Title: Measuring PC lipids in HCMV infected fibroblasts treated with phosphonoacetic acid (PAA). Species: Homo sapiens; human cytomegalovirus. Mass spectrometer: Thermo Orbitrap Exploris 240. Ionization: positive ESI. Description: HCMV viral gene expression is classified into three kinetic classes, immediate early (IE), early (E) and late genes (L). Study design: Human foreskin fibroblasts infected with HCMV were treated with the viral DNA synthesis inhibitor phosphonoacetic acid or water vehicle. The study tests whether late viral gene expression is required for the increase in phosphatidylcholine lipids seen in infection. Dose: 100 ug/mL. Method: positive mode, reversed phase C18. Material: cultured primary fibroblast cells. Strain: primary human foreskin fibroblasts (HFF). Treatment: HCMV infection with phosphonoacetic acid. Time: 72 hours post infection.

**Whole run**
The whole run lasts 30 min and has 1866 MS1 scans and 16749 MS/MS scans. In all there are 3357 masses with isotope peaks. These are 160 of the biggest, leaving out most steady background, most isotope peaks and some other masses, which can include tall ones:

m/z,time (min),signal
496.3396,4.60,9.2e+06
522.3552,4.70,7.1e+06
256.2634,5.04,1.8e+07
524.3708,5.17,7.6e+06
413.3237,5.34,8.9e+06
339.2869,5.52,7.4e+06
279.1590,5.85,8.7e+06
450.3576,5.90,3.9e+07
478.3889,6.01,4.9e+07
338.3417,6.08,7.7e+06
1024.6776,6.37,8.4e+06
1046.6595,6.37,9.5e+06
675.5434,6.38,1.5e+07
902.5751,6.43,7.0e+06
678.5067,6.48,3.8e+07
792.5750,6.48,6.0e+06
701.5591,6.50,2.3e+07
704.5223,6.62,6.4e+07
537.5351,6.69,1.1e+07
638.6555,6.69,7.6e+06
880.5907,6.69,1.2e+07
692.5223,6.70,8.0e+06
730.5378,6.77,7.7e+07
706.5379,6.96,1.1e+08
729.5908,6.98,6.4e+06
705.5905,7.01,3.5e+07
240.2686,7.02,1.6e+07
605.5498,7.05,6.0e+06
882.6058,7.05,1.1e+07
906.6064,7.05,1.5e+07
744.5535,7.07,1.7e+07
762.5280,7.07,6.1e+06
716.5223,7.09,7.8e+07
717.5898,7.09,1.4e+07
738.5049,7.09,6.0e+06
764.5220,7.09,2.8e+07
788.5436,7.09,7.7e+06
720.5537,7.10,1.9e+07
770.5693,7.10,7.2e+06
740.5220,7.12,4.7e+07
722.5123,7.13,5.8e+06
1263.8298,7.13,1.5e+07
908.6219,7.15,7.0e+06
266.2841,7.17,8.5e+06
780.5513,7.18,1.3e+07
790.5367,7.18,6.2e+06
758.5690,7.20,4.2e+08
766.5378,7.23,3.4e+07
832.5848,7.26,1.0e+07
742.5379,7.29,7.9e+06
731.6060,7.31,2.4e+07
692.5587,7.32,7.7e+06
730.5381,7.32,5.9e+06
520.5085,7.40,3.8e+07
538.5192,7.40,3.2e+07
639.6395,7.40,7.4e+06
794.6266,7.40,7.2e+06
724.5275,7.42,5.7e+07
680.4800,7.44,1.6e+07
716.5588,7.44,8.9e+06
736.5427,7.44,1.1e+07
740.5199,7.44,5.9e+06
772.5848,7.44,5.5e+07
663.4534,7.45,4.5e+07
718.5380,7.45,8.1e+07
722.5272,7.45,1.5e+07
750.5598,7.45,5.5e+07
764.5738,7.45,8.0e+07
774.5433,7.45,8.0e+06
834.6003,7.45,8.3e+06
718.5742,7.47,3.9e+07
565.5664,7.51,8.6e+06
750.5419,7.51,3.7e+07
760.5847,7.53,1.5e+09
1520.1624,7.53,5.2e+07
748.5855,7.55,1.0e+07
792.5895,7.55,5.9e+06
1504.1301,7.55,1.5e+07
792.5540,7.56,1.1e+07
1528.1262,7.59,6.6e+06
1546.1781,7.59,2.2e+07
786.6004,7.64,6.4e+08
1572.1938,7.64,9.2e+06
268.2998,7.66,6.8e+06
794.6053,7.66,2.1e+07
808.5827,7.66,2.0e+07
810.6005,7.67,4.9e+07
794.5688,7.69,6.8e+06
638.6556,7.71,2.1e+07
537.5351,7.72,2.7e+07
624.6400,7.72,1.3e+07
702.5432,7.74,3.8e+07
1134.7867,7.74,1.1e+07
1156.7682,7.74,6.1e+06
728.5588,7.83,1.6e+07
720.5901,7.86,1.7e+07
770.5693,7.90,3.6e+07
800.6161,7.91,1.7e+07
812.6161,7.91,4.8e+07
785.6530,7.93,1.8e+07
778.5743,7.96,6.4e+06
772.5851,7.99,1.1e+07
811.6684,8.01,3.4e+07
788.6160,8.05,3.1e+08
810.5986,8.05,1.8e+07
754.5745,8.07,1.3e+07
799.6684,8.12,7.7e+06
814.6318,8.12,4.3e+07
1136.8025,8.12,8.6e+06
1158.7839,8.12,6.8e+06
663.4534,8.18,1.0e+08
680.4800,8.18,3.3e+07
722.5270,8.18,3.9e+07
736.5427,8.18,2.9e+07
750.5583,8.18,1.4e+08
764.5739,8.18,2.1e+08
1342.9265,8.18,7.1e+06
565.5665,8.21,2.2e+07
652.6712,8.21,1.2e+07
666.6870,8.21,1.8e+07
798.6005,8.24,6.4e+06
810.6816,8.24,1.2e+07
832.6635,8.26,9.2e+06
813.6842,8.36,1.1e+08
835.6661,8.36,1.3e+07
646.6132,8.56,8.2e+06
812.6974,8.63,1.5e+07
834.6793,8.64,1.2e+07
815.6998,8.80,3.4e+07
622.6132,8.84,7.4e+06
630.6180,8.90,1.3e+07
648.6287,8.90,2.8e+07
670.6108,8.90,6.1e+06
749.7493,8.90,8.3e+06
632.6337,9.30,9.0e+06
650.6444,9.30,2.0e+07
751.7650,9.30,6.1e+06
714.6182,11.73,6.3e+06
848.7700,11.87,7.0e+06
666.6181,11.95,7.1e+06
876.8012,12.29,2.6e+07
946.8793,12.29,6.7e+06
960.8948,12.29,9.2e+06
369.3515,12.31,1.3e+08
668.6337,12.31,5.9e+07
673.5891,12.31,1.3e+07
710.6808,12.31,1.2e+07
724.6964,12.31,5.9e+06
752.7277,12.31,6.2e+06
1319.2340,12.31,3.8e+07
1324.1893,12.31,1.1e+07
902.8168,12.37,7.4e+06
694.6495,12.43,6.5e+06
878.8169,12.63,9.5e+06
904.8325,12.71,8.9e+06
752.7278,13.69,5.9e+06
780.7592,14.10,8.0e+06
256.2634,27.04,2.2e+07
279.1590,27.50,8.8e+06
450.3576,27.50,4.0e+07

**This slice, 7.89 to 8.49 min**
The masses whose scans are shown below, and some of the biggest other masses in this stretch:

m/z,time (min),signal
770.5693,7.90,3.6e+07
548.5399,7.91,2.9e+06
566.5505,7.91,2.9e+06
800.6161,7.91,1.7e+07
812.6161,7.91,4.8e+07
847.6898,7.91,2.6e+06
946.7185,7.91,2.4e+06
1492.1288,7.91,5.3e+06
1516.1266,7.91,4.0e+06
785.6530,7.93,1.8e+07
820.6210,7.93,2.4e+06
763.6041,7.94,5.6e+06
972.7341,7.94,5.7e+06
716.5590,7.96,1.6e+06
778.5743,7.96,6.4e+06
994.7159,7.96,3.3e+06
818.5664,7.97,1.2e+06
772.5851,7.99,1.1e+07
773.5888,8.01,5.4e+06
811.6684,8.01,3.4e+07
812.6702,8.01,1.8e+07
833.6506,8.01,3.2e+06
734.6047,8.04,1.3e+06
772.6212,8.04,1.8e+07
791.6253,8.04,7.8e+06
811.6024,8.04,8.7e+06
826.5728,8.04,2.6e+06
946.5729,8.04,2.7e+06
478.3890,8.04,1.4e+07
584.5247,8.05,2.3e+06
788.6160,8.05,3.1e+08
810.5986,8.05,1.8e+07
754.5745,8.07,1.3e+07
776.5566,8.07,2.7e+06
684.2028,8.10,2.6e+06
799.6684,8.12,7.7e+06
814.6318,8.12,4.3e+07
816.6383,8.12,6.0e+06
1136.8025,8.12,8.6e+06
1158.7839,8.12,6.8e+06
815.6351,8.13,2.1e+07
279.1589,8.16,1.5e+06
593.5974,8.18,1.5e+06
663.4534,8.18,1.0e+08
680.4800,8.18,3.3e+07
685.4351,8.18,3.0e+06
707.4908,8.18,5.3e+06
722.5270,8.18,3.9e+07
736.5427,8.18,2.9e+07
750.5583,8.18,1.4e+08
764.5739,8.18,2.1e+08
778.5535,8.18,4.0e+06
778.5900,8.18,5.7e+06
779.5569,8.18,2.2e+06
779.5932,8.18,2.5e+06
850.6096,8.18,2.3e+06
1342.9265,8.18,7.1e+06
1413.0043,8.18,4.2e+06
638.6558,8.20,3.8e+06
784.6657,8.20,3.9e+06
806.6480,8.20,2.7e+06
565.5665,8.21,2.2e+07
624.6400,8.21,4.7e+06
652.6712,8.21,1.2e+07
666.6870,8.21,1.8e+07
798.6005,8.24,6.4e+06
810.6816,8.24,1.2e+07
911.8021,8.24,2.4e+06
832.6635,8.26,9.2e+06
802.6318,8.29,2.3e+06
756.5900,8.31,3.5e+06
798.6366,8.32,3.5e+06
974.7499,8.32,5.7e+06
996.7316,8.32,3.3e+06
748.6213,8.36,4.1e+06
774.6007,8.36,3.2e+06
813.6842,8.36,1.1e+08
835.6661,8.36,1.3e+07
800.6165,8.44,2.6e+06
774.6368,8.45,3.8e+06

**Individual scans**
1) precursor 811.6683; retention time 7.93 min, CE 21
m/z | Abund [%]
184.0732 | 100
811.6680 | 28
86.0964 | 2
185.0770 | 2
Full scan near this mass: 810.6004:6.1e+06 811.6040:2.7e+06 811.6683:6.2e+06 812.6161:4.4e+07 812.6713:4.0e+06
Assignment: [M+H]+ of SM 42:3;O2, C47H91N2O6P.
Annotated peaks: 184.0732: C5H15NO4P+ | 811.6680: precursor

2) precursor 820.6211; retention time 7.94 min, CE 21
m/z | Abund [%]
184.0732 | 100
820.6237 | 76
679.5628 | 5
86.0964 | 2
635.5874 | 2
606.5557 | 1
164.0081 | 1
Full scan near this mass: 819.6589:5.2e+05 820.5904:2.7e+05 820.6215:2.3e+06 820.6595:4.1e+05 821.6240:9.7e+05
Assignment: [M+H]+ of PC O-40:6, C48H86NO7P (rule-based lipid annotation).
Annotated peaks: 184.0732: C5H15NO4P+ | 679.5628: C38H80O7P+ | 820.6237: precursor

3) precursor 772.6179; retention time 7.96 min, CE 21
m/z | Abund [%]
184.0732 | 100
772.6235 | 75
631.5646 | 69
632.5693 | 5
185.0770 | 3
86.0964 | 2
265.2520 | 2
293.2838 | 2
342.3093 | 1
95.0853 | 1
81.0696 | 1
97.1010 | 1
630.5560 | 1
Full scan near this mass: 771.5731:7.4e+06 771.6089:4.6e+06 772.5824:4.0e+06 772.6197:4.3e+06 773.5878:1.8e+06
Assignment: [M+H]+ of PC O-36:2, C44H86NO7P.
Annotated peaks: 184.0732: C5H15NO4P+ | 631.5646: C41H75O4+ | 772.6235: precursor

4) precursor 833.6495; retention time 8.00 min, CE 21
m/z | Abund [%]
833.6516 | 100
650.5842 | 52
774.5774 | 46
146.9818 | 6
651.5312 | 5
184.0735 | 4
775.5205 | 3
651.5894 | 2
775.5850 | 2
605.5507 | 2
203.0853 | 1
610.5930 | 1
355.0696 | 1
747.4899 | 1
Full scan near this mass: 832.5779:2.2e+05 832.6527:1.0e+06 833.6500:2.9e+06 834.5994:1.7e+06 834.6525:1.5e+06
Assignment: Comes out with scan 1, and together they fit one molecule, C47H91N2O6P, as [M+H]+ there and [M+Na]+ here. [M+Na]+ of SM 42:3;O2, C47H91N2O6P.
Annotated peaks: 146.9818: C2H5NaO4P+ | 774.5774: C44H82NNaO6P+ (loss of C3H9N) | 833.6516: precursor

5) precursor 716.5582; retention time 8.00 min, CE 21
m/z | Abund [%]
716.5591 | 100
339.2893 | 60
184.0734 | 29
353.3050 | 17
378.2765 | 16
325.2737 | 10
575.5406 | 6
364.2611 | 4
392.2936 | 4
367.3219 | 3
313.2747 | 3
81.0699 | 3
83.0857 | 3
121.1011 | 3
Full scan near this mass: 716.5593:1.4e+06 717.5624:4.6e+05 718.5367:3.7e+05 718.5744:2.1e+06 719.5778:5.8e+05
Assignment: The ion is C40H79NO7P+. Class: Glycerophospholipids.
Annotated peaks: 81.0699: C6H9+ | 83.0857: C6H11+ | 121.1011: C9H13+ | 184.0734: C5H15NO4P+ | 325.2737: C20H37O3+ | 339.2893: C21H39O3+ | 353.3050: C22H41O3+ | 364.2611: C18H39NO4P+ | 378.2765: C19H41NO4P+ | 392.2936: C27H38NO+ | 575.5406: C38H71O3+ | 716.5591: precursor

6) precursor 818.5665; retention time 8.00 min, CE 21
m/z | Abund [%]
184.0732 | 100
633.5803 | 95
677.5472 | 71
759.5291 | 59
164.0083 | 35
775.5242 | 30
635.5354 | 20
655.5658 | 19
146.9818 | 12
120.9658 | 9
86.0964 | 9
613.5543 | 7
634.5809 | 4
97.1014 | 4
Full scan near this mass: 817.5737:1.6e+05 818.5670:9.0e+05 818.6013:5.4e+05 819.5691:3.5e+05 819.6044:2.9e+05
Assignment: The ion is C45H82NNaO8P+. Class: Glycerophospholipids. Another ion of the same compound would help confirm this.
Annotated peaks: 86.0964: C5H12N+ | 146.9818: C2H5NaO4P+ | 164.0083: C2H8NNaO4P+ | 655.5658: C43H75O4+ | 677.5472: C43H74NaO4+ | 759.5291: C43H77NaO7P+ (loss of C2H5NO) | 775.5242: C43H77NaO8P+ (loss of C2H5N)

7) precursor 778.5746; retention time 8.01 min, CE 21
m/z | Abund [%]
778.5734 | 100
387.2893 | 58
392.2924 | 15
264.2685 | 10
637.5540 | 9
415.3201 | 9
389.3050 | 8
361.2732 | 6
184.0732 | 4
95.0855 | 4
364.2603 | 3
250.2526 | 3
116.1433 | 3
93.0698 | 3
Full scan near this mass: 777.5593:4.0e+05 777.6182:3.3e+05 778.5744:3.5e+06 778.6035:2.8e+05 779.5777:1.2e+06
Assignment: The ion is C45H81NO7P+. Class: Glycerophospholipids.
Annotated peaks: 93.0698: C7H9+ | 95.0855: C7H11+ | 116.1433: C7H18N+ | 184.0732: C5H15NO4P+ | 250.2526: C17H32N+ | 264.2685: C18H34N+ | 361.2732: C23H37O3+ | 364.2603: C18H39NO4P+ | 387.2893: C25H39O3+ | 389.3050: C25H41O3+ | 392.2924: C20H43NO4P+ | 415.3201: C27H43O3+ | 778.5734: precursor

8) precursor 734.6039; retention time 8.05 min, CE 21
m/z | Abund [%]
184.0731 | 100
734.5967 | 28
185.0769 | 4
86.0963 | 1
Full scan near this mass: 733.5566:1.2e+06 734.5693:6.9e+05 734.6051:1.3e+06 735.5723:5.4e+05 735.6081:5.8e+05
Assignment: Ion C41H85NO7P+, likely [M+H]+ of C41H84NO7P; structure open. Class: Glycerophospholipids.
Annotated peaks: 184.0731: C5H15NO4P+

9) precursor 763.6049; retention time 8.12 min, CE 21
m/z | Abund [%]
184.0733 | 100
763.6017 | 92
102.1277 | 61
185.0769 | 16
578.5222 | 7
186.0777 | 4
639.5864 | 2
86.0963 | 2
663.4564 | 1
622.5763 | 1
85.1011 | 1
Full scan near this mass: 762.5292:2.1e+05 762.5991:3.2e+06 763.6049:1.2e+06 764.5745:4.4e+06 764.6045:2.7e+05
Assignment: Tentatively the lipid PC 34:0 (C42H84NO8P, [M+H]+). The selected precursor is its M+1 isotope peak.

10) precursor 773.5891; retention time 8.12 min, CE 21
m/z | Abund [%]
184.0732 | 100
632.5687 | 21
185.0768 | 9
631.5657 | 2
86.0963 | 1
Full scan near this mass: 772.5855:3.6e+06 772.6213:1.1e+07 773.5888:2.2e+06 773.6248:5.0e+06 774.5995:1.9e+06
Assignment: The ion is C43H83NO8P+. Class: Glycerophospholipids. The selected precursor is its M+1 isotope peak. The spectrum may be mixed.

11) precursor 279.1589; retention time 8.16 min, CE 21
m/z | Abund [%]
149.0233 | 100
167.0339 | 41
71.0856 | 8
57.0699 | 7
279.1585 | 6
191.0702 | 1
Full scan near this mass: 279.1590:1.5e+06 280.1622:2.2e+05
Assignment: [M+H]+ of C16H22O4; best candidate, uncertain: MEHP, CCCCC(CC)COC(=O)c1ccccc1C(=O)O. Class: Benzene and substituted derivatives.
Annotated peaks: 57.0699: C4H9+ | 71.0856: C5H11+ | 149.0233: C8H5O3+ | 167.0339: C8H7O4+ | 279.1585: precursor
Ranked candidates for C16H22O4 [M+H]+: MEHP, CCCCC(CC)COC(=O)c1ccccc1C(=O)O: 67% | Octyl hydrogen phthalate, CCCCCCCCOC(=O)c1ccccc1C(=O)O: 4% | something else: 29%

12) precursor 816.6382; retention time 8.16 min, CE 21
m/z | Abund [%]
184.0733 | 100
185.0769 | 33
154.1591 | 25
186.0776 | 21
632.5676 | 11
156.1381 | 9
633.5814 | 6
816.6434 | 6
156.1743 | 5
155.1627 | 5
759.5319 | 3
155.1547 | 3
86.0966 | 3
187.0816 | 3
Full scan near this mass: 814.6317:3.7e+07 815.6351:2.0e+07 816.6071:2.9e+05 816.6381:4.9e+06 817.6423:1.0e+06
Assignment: Likely the lipid PC 38:2 (C46H88NO8P, [M+H]+). The selected precursor is its M+2 isotope peak.

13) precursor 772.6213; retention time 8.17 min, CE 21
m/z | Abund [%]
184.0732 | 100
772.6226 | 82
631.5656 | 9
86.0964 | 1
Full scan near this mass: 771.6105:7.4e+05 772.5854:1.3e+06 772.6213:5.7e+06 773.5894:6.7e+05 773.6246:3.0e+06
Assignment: Likely the lipid PC O-36:2 (C44H86NO7P, [M+H]+).
Annotated peaks: 184.0732: C5H15NO4P+ | 631.5656: C41H75O4+ | 772.6226: precursor

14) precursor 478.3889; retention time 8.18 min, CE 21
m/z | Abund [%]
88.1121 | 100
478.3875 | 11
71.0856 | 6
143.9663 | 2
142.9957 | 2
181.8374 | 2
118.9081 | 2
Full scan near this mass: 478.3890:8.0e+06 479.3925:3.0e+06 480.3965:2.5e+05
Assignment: Ion formula probably C29H52NO4+. Class: Steroids and steroid derivatives.
Annotated peaks: 71.0856: C5H11+ | 88.1121: C5H14N+ | 478.3875: precursor

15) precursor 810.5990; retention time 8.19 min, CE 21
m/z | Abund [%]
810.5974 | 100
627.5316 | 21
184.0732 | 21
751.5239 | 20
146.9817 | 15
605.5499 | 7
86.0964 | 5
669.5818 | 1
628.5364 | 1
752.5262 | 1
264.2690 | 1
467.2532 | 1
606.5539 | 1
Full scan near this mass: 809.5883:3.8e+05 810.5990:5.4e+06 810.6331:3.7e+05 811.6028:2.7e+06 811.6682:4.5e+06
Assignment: The ion is C44H86NNaO8P+. A better scan would help confirm this.
Annotated peaks: 86.0964: C5H12N+ | 146.9817: C2H5NaO4P+ | 264.2690: C18H34N+ | 467.2532: C23H41NaO6P+ | 605.5499: C39H73O4+ | 627.5316: C39H72NaO4+ | 751.5239: C41H77NaO8P+ (loss of C3H9N) | 810.5974: precursor

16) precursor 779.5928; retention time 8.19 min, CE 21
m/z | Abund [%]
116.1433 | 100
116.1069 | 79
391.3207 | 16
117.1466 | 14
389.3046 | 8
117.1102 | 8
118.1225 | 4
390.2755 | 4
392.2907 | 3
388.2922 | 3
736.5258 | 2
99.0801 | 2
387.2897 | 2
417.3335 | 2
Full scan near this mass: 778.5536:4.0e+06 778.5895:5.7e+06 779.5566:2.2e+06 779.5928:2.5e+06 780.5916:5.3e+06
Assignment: No annotation.

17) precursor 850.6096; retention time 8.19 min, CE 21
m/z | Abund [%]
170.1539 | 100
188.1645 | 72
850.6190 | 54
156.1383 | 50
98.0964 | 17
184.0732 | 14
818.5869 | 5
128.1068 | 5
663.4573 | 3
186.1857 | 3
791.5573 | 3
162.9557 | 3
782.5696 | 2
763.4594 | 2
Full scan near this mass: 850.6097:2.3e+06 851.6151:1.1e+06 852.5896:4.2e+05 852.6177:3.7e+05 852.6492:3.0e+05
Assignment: No annotation.

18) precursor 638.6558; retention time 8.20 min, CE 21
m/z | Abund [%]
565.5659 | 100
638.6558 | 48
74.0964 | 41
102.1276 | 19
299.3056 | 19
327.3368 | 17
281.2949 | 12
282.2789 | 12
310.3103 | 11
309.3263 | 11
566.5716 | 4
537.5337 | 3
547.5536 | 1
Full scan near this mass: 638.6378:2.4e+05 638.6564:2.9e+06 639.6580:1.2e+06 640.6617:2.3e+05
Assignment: Formula candidates: C40H84N3O2+, score 0.70. Under C40H84N3O2+: peaks explained: 565.5659 C36H73N2O2+, 327.3368 C20H43N2O+, 310.3103 C20H40NO+, 309.3263 C20H41N2+, 299.3056 C18H39N2O+, 282.2789 C18H36NO+, 281.2949 C18H37N2+, 102.1276 C6H16N+, 74.0964 C4H12N+.

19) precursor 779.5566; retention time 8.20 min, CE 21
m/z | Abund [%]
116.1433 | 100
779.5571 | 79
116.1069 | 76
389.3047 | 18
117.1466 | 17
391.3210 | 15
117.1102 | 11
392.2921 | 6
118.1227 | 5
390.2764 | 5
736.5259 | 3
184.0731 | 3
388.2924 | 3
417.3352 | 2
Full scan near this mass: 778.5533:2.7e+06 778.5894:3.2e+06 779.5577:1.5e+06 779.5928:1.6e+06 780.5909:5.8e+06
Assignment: No annotation. The spectrum may be mixed.

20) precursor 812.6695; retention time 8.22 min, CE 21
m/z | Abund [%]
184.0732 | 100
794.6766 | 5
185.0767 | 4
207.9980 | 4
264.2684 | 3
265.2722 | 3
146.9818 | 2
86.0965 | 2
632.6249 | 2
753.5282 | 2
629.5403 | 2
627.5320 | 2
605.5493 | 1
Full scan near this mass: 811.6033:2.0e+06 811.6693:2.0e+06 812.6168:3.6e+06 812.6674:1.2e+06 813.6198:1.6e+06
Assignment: Likely the lipid SM 42:3;O2 (C47H91N2O6P, [M+H]+). The selected precursor is its M+1 isotope peak. The spectrum may be mixed.

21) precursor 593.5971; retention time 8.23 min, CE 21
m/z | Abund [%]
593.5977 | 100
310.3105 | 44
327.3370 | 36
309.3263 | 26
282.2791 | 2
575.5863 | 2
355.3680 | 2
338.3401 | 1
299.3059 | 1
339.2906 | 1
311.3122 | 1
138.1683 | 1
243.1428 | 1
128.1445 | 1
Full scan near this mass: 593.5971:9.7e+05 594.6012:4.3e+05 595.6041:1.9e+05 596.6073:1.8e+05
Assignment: [M+H]+ of C38H76N2O2; a weak lead is CCCCCCCCCCCCCCCCCC(=O)NCCNC(=O)CCCCCCCCCCCCCCCCC or something close to it. Class: Fatty Acyls.
Annotated peaks: 282.2791: C18H36NO+ | 309.3263: C20H41N2+ | 310.3105: C20H40NO+ | 327.3370: C20H43N2O+ | 593.5977: precursor
Ranked candidates for C38H76N2O2 [M+H]+: CCCCCCCCCCCCCCCCCC(=O)NCCNC(=O)CCCCCCCCCCCCCCCCC: 43% | something else: 57%

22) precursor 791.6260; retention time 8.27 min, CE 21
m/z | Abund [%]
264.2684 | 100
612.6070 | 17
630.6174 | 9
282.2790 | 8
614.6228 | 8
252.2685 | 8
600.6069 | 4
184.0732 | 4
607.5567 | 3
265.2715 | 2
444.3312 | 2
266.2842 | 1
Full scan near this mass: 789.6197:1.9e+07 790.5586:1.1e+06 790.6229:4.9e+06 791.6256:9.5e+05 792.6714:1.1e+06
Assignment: Tentatively the lipid PE 38:1 (C43H84NO8P, [M+NH4]+). Another ion of the same compound would help confirm this.
Annotated peaks: 252.2685: C17H34N+ | 264.2684: C18H34N+ | 282.2790: C18H36NO+ | 612.6070: C42H78NO+ | 614.6228: C42H80NO+ | 630.6174: C42H80NO2+

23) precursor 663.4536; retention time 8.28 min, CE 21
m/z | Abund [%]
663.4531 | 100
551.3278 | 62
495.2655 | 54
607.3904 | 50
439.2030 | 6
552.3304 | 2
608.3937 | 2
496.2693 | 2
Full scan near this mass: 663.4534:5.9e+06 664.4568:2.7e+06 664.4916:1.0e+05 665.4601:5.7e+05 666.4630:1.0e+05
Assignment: Likely Tris(2,4-di-tert-butylphenyl)phosphate, CC(C)(C)c1ccc(OP(=O)(Oc2ccc(C(C)(C)C)cc2C(C)(C)C)Oc2ccc(C(C)(C)C)cc2C(C)(C)C)c(C(C)(C)C)c1 (C42H63O4P, [M+H]+). Class: Organic phosphoric acids and derivatives.
Annotated peaks: 439.2030: C26H32O4P+ | 495.2655: C30H40O4P+ | 551.3278: C34H48O4P+ | 607.3904: C38H56O4P+ (loss of C4H8) | 663.4531: precursor
Ranked candidates for C42H63O4P [M+H]+: Tris(2,4-di-tert-butylphenyl)phosphate, CC(C)(C)c1ccc(OP(=O)(Oc2ccc(C(C)(C)C)cc2C(C)(C)C)Oc2ccc(C(C)(C)C)cc2C(C)(C)C)c(C(C)(C)C)c1: 81% | something else: 19%

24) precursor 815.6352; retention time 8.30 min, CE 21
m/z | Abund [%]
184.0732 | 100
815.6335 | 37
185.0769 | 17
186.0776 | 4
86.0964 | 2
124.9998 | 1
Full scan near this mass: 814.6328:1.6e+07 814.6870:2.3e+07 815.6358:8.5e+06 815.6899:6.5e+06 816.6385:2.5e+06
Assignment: Likely the lipid PC 38:2 (C46H88NO8P, [M+H]+). The selected precursor is its M+1 isotope peak.

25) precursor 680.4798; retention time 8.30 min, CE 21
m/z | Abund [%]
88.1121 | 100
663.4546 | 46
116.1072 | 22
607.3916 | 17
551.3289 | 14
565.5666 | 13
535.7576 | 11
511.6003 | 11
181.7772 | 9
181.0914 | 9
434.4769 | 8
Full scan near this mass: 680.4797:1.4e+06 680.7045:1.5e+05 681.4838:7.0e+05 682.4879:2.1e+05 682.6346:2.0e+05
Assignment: Appears at about the same time as scan 23, and the two masses fit one molecule, C42H63O4P, as [M+H]+ there and [M+NH4]+ here. That would make the ion C42H67NO4P+.
Annotated peaks: 551.3289: C34H48O4P+ | 607.3916: C38H56O4P+ (loss of C4H11N) | 663.4546: C42H64O4P+ (loss of NH3)

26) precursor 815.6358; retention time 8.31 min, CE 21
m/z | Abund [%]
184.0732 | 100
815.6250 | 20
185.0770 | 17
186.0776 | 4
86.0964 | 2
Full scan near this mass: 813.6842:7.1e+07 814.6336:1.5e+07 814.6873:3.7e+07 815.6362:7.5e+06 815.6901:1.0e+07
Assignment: Likely the lipid PC 38:2 (C46H88NO8P, [M+H]+). The selected precursor is its M+1 isotope peak. The spectrum may be mixed.

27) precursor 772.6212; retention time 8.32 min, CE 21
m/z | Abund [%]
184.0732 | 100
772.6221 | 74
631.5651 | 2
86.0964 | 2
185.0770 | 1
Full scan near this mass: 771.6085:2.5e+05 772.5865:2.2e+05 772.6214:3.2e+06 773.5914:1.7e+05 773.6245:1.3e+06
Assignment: Ion C44H87NO7P+, likely [M+H]+ of C44H86NO7P; structure open. Class: Glycerophospholipids.
Annotated peaks: 184.0732: C5H15NO4P+ | 772.6221: precursor

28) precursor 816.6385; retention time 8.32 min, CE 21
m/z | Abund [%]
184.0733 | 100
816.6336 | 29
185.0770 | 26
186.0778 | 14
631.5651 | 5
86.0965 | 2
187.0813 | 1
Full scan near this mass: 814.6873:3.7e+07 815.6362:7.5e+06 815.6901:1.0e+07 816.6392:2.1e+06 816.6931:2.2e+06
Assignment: Likely the lipid PC 38:2 (C46H88NO8P, [M+H]+). The selected precursor is its M+2 isotope peak. The spectrum may be mixed.

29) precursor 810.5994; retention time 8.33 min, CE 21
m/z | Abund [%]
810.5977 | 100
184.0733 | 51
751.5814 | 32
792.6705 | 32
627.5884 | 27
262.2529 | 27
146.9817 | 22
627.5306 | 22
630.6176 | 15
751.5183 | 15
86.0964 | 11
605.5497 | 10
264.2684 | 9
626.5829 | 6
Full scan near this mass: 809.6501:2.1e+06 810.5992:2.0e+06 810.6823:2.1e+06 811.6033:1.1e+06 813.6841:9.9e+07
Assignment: The ion is C44H86NNaO8P+. A better scan would help confirm this. The spectrum may be mixed.
Annotated peaks: 86.0964: C5H12N+ | 146.9817: C2H5NaO4P+ | 262.2529: C18H32N+ | 264.2684: C18H34N+ | 605.5497: C39H73O4+ | 626.5829: C40H77NNaO2+ | 627.5306: C39H72NaO4+ | 810.5977: precursor

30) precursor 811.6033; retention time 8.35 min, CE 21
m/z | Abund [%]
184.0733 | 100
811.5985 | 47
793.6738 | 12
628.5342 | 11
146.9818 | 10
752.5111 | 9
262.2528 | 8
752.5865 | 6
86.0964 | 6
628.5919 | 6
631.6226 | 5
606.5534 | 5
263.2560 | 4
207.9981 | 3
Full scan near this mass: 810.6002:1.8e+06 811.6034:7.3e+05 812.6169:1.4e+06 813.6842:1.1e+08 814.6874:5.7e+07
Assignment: Ion formula probably C44H86NNaO8P+. The selected precursor is its M+1 isotope peak. The spectrum may be mixed.

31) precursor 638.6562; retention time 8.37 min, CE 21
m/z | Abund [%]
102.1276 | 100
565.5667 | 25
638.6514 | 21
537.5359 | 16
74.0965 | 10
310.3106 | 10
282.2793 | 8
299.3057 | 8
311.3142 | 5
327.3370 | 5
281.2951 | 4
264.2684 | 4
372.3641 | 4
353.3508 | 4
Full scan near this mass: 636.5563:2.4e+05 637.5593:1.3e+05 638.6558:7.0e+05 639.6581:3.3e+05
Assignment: Formula candidates: C40H84N3O2+, score 0.46.

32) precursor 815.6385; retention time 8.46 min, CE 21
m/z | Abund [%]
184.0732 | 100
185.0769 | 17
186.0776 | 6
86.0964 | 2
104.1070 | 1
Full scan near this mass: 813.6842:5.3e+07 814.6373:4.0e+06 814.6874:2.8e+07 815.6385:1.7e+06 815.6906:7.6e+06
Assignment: Tentatively the lipid PC 38:2 (C46H88NO8P, [M+H]+). The selected precursor is its M+1 isotope peak. The spectrum may be mixed.

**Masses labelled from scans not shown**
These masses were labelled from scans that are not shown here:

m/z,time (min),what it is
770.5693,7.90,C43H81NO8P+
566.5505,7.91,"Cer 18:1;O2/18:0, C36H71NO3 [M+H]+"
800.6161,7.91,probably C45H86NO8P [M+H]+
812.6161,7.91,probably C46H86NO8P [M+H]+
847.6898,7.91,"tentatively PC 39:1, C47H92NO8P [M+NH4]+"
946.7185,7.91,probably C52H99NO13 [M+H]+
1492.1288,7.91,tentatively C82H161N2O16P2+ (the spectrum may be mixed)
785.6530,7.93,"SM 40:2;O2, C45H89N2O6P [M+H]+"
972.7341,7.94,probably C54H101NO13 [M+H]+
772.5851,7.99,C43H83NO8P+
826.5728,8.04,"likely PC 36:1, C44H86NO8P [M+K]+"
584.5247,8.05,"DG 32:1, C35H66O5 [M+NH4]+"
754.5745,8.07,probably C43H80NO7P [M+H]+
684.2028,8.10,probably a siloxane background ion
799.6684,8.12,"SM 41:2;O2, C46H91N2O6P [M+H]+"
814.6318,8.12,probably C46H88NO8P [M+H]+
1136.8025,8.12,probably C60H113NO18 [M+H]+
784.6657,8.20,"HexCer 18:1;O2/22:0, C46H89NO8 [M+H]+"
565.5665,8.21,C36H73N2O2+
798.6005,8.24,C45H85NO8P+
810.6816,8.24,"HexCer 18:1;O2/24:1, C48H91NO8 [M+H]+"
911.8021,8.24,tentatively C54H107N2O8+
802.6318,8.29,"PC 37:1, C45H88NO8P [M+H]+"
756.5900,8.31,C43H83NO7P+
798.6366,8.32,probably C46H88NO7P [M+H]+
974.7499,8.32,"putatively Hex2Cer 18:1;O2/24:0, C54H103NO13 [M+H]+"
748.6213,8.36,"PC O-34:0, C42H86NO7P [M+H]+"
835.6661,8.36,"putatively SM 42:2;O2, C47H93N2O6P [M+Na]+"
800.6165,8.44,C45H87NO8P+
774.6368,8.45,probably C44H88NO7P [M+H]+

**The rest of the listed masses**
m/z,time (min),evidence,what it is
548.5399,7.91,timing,probably [M+H-H2O]+ of the molecule that gives 566.5505 (Cer 18:1;O2/18:0)
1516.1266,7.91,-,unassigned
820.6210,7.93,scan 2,"PC O-40:6, C48H86NO7P [M+H]+"
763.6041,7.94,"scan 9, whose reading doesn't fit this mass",unassigned
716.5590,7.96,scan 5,C40H79NO7P+
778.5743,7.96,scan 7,C45H81NO7P+
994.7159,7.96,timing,probably [M+Na]+ of the molecule that gives 972.7341 (C54H101NO13)
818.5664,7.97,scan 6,probably C45H82NNaO8P+
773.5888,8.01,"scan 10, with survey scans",probably an isotope peak of 772.5851
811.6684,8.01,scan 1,"SM 42:3;O2, C47H91N2O6P [M+H]+"
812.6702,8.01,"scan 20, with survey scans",probably an isotope peak of 811.6684
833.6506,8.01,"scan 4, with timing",probably [M+Na]+ of the molecule that gives 811.6684 (SM 42:3;O2)
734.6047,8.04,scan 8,probably C41H84NO7P [M+H]+
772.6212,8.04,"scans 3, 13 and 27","PC O-36:2, C44H86NO7P [M+H]+"
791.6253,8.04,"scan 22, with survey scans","probably an isotope peak of 788.6160, and not the ion that its scan alone suggests"
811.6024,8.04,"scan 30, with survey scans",probably an isotope peak of 810.5986
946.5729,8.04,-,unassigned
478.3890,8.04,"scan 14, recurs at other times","tentatively C29H52NO4+ (perhaps background, or a peak's tail)"
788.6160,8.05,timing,probably [M+H]+ of the molecule that gives 826.5728 (likely PC 36:1)
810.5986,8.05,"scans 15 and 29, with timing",probably [M+Na]+ of the molecule that gives 826.5728 (likely PC 36:1)
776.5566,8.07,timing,probably [M+Na]+ of the molecule that gives 754.5745 (C43H80NO7P)
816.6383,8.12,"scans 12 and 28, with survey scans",probably an isotope peak of 814.6318
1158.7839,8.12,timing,probably [M+Na]+ of the molecule that gives 1136.8025 (C60H113NO18)
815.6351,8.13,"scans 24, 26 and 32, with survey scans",probably an isotope peak of 814.6318
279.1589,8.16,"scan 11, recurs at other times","tentatively MEHP, C16H22O4 [M+H]+, usually a lab contaminant (perhaps background, or a peak's tail)"
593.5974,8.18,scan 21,"tentatively CCCCCCCCCCCCCCCCCC(=O)NCCNC(=O)CCCCCCCCCCCCCCCCC or an isomer, C38H76N2O2 [M+H]+, usually a lab contaminant"
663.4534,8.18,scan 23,"likely Tris(2,4-di-tert-butylphenyl)phosphate, C42H63O4P [M+H]+, usually a lab contaminant"
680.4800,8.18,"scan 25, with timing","probably [M+NH4]+ of the molecule that gives 663.4534 (likely Tris(2,4-di-tert-butylphenyl)phosphate), usually a lab contaminant"
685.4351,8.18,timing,"probably [M+Na]+ of the molecule that gives 663.4534 (likely Tris(2,4-di-tert-butylphenyl)phosphate), usually a lab contaminant"
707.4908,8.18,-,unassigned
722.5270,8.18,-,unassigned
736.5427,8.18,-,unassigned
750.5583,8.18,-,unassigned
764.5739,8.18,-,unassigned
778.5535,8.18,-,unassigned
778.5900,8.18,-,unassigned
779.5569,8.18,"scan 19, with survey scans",probably an isotope peak of 778.5535
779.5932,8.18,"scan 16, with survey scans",probably an isotope peak of 778.5900
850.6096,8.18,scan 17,unassigned
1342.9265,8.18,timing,"probably [2M+NH4]+ of the molecule that gives 663.4534 (likely Tris(2,4-di-tert-butylphenyl)phosphate), usually a lab contaminant"
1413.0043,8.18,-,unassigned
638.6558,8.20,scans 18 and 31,unassigned
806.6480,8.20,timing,probably [M+Na]+ of the molecule that gives 784.6657 (HexCer 18:1;O2/22:0)
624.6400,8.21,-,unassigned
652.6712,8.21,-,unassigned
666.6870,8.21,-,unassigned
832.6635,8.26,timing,probably [M+Na]+ of the molecule that gives 810.6816 (HexCer 18:1;O2/24:1)
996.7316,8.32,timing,probably [M+Na]+ of the molecule that gives 974.7499 (putatively Hex2Cer 18:1;O2/24:0)
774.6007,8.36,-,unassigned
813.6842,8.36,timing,probably [M+H]+ of the molecule that gives 835.6661 (putatively SM 42:2;O2)

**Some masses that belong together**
- At 7.91 min, 2 masses probably come from one molecule, Cer 18:1;O2/18:0 (C36H71NO3): 566.5505 [M+H]+ and 548.5399 [M+H-H2O]+.
- At 7.94 min, 2 masses probably come from one molecule, C54H101NO13: 972.7341 [M+H]+ and 994.7159 [M+Na]+.
- At 8.01 min, 2 masses probably come from one molecule, SM 42:3;O2 (C47H91N2O6P): 811.6684 [M+H]+ and 833.6506 [M+Na]+.
- At 8.04 min, 3 masses probably come from one molecule, likely PC 36:1 (C44H86NO8P): 826.5728 [M+K]+, 788.6160 [M+H]+ and 810.5986 [M+Na]+.
- At 8.07 min, 2 masses probably come from one molecule, C43H80NO7P: 754.5745 [M+H]+ and 776.5566 [M+Na]+.
- At 8.12 min, 2 masses probably come from one molecule, C60H113NO18: 1136.8025 [M+H]+ and 1158.7839 [M+Na]+.
- At 8.18 min, 4 masses probably come from one molecule, likely Tris(2,4-di-tert-butylphenyl)phosphate (C42H63O4P), usually a lab contaminant: 663.4534 [M+H]+, 685.4351 [M+Na]+, 680.4800 [M+NH4]+ and 1342.9265 [2M+NH4]+.
- At 8.20 min, 2 masses probably come from one molecule, HexCer 18:1;O2/22:0 (C46H89NO8): 784.6657 [M+H]+ and 806.6480 [M+Na]+.
- At 8.24 min, 2 masses probably come from one molecule, HexCer 18:1;O2/24:1 (C48H91NO8): 810.6816 [M+H]+ and 832.6635 [M+Na]+.
- At 8.32 min, 2 masses probably come from one molecule, putatively Hex2Cer 18:1;O2/24:0 (C54H103NO13): 974.7499 [M+H]+ and 996.7316 [M+Na]+.
- At 8.36 min, 2 masses probably come from one molecule, putatively SM 42:2;O2 (C47H93N2O6P): 835.6661 [M+Na]+ and 813.6842 [M+H]+.